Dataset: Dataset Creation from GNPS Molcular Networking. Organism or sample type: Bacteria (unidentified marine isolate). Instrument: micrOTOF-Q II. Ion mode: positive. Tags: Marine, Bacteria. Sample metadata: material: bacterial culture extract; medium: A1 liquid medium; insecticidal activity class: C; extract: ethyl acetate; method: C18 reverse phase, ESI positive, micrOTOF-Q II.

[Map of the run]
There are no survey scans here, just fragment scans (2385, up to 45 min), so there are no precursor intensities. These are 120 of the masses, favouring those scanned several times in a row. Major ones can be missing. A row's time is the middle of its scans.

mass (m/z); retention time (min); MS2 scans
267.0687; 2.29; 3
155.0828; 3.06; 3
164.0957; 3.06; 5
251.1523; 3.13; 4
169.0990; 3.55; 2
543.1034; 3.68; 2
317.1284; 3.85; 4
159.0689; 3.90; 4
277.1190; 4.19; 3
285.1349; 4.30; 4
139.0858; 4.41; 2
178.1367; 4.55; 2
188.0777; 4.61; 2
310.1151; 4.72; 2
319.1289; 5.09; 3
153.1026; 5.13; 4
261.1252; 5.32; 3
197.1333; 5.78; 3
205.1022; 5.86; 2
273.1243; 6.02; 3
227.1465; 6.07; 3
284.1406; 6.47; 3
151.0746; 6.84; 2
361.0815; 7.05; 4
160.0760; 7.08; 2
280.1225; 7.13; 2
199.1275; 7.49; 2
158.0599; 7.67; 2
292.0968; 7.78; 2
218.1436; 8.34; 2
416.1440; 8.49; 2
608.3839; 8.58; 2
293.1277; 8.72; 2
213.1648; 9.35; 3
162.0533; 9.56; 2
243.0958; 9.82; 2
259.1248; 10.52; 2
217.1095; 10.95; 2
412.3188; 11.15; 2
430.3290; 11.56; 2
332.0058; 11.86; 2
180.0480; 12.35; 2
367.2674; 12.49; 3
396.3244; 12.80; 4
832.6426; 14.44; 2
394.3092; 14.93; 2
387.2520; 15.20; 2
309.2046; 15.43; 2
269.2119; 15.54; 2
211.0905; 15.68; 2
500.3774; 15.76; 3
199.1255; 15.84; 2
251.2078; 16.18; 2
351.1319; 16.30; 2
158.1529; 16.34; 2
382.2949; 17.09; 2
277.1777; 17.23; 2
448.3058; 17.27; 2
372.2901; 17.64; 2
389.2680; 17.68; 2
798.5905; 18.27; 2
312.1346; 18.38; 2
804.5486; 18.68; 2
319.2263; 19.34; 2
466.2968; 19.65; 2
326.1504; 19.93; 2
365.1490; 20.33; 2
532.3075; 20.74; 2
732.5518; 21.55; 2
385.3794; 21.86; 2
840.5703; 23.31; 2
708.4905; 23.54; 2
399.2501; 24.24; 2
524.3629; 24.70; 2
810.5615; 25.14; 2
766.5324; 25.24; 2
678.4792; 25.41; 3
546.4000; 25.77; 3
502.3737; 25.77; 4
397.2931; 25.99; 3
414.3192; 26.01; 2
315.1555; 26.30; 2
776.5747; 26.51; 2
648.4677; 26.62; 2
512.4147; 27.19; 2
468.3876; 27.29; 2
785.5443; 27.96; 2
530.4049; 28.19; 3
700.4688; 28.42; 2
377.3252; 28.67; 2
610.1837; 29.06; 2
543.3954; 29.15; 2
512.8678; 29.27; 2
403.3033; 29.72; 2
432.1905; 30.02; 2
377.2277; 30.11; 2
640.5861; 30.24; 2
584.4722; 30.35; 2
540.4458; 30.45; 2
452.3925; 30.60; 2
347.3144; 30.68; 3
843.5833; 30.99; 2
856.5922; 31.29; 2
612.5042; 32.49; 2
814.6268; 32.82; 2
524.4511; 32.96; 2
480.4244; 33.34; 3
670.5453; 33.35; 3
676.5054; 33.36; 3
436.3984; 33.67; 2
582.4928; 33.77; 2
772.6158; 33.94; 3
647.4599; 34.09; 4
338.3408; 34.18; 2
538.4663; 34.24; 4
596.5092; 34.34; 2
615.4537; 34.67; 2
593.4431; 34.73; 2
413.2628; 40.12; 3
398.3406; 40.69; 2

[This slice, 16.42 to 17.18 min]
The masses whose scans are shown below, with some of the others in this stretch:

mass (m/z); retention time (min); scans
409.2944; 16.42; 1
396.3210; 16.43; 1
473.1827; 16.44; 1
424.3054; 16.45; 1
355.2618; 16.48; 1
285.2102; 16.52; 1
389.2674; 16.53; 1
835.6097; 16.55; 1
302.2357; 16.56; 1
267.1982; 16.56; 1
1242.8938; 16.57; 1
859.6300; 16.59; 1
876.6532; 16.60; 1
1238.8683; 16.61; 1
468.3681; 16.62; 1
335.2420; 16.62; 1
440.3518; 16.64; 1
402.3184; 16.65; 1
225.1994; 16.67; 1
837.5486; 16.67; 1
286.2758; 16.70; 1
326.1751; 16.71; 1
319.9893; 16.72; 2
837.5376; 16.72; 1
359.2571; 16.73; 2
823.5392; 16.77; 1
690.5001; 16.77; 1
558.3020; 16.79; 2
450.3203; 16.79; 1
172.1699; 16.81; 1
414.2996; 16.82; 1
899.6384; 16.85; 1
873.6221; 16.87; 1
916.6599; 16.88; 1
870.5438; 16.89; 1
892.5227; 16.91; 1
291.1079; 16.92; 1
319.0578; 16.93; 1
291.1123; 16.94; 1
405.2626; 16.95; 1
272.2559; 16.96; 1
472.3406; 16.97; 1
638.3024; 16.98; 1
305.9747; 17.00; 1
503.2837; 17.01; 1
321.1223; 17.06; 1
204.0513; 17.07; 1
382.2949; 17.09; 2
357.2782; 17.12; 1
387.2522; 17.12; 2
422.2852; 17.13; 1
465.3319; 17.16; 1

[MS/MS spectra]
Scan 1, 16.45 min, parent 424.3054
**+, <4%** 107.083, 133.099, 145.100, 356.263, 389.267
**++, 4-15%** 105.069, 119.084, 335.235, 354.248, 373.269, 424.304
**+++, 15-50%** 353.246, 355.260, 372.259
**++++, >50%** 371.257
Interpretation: [M+NH4]+ of C24H38O5; probably 3-Dehydrocholic acid, CC(CCC(=O)O)C1CCC2C3C(O)CC4CC(=O)CCC4(C)C3CC(O)C12C or a near isomer. Confidence 0.84.
Candidates for C24H38O5 [M+NH4]+, with the chance of each: 0.37 3-Dehydrocholic acid, CC(CCC(=O)O)C1CCC2C3C(O)CC4CC(=O)CCC4(C)C3CC(O)C12C | 0.63 none of these
Fragment ions: 105.069 C8H9+ | 119.084 C9H11+ | 335.235 C24H31O+ | 353.246 C24H33O2+ | 371.257 C24H35O3+ (2 H2O + NH3 lost) | 424.304 precursor

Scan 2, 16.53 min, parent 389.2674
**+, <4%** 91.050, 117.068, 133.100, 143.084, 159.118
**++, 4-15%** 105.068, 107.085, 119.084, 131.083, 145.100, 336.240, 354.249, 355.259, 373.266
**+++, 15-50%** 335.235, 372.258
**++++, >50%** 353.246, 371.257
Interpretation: Comes out with scan 1, and together they fit one molecule, C24H38O5, as [M+NH4]+ there and [M+H-H2O]+ here. So this ion is probably C24H37O4+.
Fragment ions: 107.085 C8H11+ | 145.100 C11H13+ | 335.235 C24H31O+ (3 H2O lost) | 353.246 C24H33O2+ (2 H2O lost) | 371.257 C24H35O3+ (H2O lost)

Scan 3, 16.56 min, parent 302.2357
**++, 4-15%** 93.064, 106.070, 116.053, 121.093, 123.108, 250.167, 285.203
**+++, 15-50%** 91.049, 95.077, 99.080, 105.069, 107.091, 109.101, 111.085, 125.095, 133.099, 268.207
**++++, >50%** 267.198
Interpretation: Losses from the precursor: H2O + NH3 to 267.198. Small ions: 109.101 C8H13+.

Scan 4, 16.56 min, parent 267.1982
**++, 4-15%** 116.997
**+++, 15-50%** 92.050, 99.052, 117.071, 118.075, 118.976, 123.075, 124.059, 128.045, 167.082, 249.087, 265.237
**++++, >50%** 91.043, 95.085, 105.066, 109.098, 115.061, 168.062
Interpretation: Unknown.

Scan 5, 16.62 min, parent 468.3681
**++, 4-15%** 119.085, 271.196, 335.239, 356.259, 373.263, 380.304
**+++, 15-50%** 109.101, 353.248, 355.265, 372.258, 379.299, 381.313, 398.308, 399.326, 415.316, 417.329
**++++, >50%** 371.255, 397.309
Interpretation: Small ions: 119.085 C9H11+, 109.101 C8H13+. Tentative formulas, best first: C27H50NO5+ 0.29.

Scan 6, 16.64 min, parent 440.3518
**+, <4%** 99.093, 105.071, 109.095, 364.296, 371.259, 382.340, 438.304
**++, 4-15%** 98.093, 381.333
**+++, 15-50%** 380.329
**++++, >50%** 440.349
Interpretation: Likely formula C29H45NO2 ([M+H]+, ion C29H46NO2+). Confidence 0.98.
Candidates for C29H45NO2 [M+H]+, with the chance of each: 0.10 CC(=O)OC1CCC2(C)C(=CCC3C2CCC2(C)C3CC3C2C(C)C2CCC(C)CN23)C1 | 0.03 CC(=O)OC1CC2C3CC=C4CC=CCC4(C)C3CCC2(C)C1C(C)C1CCC(C)CN1 (in silico) | 0.87 none of these
Fragment ions: 105.071 C8H9+ | 380.329 C27H42N+ (C2H4O2 lost) | 440.349 precursor

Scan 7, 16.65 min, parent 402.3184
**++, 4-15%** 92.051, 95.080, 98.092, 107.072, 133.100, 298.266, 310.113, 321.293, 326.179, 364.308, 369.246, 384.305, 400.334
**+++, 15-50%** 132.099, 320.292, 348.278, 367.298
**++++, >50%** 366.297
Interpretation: Losses from the precursor: 2 H2O to 366.297. Tentative formulas, best first: C22H44NO5+ 0.49.

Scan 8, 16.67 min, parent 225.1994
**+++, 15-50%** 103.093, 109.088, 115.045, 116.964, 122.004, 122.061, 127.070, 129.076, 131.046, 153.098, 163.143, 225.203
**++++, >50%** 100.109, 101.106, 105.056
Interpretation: Not annotated.

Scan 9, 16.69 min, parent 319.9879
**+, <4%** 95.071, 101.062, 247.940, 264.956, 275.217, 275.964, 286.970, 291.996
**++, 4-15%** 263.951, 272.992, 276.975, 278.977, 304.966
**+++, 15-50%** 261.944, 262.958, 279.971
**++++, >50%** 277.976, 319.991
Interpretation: Likely inorganic or metal-containing ion. A better scan would help confirm this. Confidence 0.70.

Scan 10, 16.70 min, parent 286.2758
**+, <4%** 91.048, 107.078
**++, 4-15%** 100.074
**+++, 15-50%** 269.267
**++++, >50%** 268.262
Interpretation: Tentative formulas, best first: C17H36NO2+ 0.73. Top candidate: [M+H]+ of C17H35NO2.

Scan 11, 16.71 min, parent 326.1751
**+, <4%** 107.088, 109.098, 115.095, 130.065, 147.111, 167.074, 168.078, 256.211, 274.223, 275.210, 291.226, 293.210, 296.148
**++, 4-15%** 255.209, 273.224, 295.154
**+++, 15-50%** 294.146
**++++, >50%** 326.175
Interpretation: Likely formula C20H23NO3 ([M+H]+, ion C20H24NO3+). Confidence 0.96.
Candidates for C20H23NO3 [M+H]+, with the chance of each: 0.43 COC1CCC(C(=O)c2ccc3nc4c(cc3c2)CCCO4)CC1 | 0.57 none of these
Fragment ions: 130.065 C9H8N+ | 294.146 C19H20NO2+ (CH4O lost) | 295.154 C19H21NO2+• | 326.175 precursor

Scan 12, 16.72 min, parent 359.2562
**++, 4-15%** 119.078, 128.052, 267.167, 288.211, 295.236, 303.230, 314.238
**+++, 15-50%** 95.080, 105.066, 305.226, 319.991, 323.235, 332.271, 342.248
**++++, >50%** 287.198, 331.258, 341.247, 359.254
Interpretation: The ion is C23H35O3+. A better scan would help confirm this.

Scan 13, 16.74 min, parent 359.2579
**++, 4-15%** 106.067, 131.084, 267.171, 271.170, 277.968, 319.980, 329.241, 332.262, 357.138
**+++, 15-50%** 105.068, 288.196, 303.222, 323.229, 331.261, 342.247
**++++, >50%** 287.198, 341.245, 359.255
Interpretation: The ion is C23H35O3+.

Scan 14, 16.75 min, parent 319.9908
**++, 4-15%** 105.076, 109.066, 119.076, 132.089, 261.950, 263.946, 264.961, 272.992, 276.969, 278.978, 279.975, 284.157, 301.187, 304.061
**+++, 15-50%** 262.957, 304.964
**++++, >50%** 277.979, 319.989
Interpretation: Likely inorganic or metal-containing ion. Confidence 0.80.

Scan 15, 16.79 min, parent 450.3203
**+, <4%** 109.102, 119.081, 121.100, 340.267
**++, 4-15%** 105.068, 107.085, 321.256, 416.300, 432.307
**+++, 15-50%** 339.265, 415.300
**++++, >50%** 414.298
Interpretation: The ion is C26H44NO5+. Confidence 1.00.
Fragment ions: 105.068 C8H9+ | 107.085 C8H11+ | 321.256 C24H33+ | 339.265 C24H35O+ | 414.298 C26H40NO3+ (2 H2O lost) | 432.307 C26H42NO4+ (H2O lost)

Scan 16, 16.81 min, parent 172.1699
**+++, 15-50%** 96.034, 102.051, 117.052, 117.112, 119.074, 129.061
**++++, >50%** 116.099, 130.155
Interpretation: Best ion formula, uncertain: C10H22NO+. Some main peaks are unassigned, so the spectrum may be mixed.

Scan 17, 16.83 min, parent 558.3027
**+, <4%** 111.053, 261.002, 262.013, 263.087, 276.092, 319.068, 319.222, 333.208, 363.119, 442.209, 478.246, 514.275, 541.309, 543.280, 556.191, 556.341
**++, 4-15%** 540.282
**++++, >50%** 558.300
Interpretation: Best ion formula, uncertain: C29H45NNaO8+. A better scan would help confirm this.

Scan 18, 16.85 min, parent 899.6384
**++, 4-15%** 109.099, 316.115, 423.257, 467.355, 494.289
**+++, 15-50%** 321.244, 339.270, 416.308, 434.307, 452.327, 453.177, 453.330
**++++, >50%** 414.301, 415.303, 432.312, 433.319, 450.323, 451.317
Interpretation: The ion is C52H87N2O10+. A better scan would help confirm this. Confidence 0.97.
Fragment ions: 109.099 C8H13+ | 316.115 C17H18NO5+ | 321.244 C23H31N+• | 415.303 C23H43O6+ | 423.257 C20H39O9+ | 433.319 C29H41N2O+ | 434.307 C22H44NO7+ | 453.177 C28H25N2O4+ | 453.330 C25H45N2O5+ | 467.355 C24H51O8+ | 494.289 C30H40NO5+

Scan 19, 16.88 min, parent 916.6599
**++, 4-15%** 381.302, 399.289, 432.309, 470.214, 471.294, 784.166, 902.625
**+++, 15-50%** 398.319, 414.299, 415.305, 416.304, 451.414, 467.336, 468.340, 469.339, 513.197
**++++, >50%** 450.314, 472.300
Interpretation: Best ion formula, uncertain: C52H90N3O10+. This ion alone may not settle the call. Confidence 0.89.
Fragment ions: 381.302 C26H39NO+• | 399.289 C26H39O3+ | 414.299 C26H40NO3+ | 415.305 C23H43O6+ | 416.304 C28H38N3+ | 432.309 C26H42NO4+ | 451.414 C29H55O3+ | 467.336 C27H47O6+ | 468.340 C25H46N3O5+ | 469.339 C29H45N2O3+ | 471.294 C25H43O8+

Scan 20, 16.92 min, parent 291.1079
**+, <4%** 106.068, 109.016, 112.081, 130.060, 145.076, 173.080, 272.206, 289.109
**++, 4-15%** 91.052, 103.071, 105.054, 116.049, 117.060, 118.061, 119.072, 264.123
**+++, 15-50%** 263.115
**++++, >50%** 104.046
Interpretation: Small ions: 116.049 C8H6N+, 105.054 C4H9O3+.

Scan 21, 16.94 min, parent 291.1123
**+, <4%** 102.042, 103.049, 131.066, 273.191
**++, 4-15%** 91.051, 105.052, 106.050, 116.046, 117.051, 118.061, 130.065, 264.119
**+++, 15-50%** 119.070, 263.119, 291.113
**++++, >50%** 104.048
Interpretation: Best ion formula, uncertain: C18H15N2O2+. Confidence 0.63.
Fragment ions: 91.051 C2H7N2O2+ | 104.048 C7H6N+ | 130.065 C9H8N+ | 291.113 precursor

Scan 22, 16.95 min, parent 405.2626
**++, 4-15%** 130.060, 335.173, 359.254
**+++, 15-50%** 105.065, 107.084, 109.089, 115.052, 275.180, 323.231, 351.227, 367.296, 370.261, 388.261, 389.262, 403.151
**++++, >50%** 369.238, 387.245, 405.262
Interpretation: Likely formula C24H36O5 ([M+H]+, ion C24H37O5+). Some main peaks are unassigned, so the spectrum may be mixed.

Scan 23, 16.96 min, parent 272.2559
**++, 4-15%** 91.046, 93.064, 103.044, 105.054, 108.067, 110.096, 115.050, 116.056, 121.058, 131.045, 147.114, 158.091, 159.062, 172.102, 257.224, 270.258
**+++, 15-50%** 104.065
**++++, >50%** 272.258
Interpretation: Unknown.

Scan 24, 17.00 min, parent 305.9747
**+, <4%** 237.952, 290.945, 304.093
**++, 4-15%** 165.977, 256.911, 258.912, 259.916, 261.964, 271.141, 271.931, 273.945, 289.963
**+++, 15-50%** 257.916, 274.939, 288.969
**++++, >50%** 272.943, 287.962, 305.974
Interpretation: Losses from the precursor: H2O to 287.962. Tentative formulas, best first: C13H9BrNO3+ 0.42.

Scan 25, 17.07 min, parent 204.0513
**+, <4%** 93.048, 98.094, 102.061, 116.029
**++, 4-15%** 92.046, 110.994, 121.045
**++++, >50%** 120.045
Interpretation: Tentative formulas, best first: C7H10NO6+ 0.19.

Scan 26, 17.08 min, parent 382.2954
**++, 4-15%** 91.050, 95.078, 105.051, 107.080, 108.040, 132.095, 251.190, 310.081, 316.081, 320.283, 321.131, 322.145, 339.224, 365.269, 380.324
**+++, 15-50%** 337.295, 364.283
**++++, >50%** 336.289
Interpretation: The ion is C22H40NO4+. Confidence 0.99.
Fragment ions: 336.289 C21H38NO2+ (CH2O2 lost) | 364.283 C22H38NO3+ (H2O lost) | 365.269 C22H37O4+ (NH3 lost)

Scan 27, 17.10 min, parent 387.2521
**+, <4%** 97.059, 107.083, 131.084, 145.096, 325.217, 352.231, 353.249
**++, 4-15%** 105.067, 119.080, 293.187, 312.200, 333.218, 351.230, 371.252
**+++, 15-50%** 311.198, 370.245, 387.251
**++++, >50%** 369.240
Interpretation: The ion is C24H35O4+. A better scan would help confirm this. Confidence 0.93.
Fragment ions: 293.187 C21H25O+ | 311.198 C21H27O2+ (C3H8O2 lost) | 333.218 C24H29O+ (3 H2O lost) | 351.230 C24H31O2+ (2 H2O lost) | 369.240 C24H33O3+ (H2O lost) | 387.251 precursor

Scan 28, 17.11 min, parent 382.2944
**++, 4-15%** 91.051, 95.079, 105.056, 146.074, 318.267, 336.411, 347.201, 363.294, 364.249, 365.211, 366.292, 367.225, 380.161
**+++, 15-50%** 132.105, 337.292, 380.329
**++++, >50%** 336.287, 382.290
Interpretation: Best ion formula, uncertain: C22H40NO4+. Confidence 0.82.
Fragment ions: 336.287 C21H38NO2+ (CH2O2 lost) | 382.290 precursor

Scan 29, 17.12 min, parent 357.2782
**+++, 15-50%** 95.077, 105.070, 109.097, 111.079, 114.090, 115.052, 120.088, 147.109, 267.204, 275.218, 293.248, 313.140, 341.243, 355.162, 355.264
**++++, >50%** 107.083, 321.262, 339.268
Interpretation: Losses from the precursor: H2O to 339.268. Small ions: 105.070 C8H9+.

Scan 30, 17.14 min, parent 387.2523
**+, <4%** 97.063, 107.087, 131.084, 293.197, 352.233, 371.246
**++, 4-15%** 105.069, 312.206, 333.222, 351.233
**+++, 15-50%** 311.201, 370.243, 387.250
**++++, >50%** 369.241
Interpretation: Best ion formula, uncertain: C24H35O4+. This spectrum alone may not be enough to confirm it. Confidence 0.58.
Candidates, with the chance of each: 0.11 12alpha-hydroxy-3-oxochola-4,6-dien-24-oate, CC(CCC(=O)O)C1CCC2C3C=CC4=CC(=O)CCC4(C)C3CC(O)C12C as [M+H]+ | 0.03 3alpha,12alpha-Dihydroxy-6-oxo-5beta-chol-7-en-24-oic Acid, CC(CCC(=O)O)C1CCC2C3=CC(=O)C4CC(O)CCC4(C)C3CC(O)C21C as [M+H-H2O]+ | 0.86 none of these
Fragment ions: 105.069 C8H9+ | 311.201 C21H27O2+ (C3H8O2 lost) | 351.233 C24H31O2+ (2 H2O lost) | 369.241 C24H33O3+ (H2O lost)

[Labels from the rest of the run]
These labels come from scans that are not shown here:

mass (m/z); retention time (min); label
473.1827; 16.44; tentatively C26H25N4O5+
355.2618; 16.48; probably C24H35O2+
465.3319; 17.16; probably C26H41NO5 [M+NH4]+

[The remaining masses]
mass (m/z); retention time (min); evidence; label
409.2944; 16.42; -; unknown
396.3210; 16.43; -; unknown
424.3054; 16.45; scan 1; likely 3-Dehydrocholic acid or an isomer, C24H38O5 [M+NH4]+
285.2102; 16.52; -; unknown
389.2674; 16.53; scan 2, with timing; probably [M+H-H2O]+ of the molecule that gives 424.3054 (likely 3-Dehydrocholic acid or an isomer)
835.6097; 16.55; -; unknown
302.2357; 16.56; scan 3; unknown
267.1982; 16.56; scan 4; unknown
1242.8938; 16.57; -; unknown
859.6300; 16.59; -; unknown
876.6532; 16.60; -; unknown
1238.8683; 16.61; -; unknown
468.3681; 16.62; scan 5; unknown
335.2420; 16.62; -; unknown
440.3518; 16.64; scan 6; probably C29H45NO2 [M+H]+
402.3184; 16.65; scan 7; unknown
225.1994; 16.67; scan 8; unknown
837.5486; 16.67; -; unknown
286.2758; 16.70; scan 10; unknown
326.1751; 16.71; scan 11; probably C20H23NO3 [M+H]+
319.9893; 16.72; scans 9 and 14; probably an inorganic or metal-containing ion
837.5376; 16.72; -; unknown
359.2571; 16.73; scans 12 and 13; probably C23H35O3+
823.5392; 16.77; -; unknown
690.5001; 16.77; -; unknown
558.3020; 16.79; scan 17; tentatively C29H45NNaO8+
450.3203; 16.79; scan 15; C26H44NO5+
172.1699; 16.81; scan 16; tentatively C10H22NO+ (the spectrum may be mixed)
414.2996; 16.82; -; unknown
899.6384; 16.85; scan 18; probably C52H87N2O10+
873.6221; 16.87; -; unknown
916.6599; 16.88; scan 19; tentatively C52H90N3O10+
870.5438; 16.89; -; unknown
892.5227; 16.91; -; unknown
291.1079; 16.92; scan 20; unknown
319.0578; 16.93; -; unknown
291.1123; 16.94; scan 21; tentatively C18H15N2O2+
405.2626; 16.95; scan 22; probably C24H36O5 [M+H]+ (the spectrum may be mixed)
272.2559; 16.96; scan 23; unknown
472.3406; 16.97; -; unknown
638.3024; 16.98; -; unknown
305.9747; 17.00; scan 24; unknown
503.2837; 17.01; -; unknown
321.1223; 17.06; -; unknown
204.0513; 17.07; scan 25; unknown
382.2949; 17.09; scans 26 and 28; C22H40NO4+
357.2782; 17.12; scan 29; unknown
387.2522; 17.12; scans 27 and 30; probably C24H35O4+
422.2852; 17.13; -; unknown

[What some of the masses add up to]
- At 16.45 min, 2 masses probably come from one molecule, likely 3-Dehydrocholic acid or an isomer (C24H38O5): 424.3054 [M+NH4]+ and 389.2674 [M+H-H2O]+.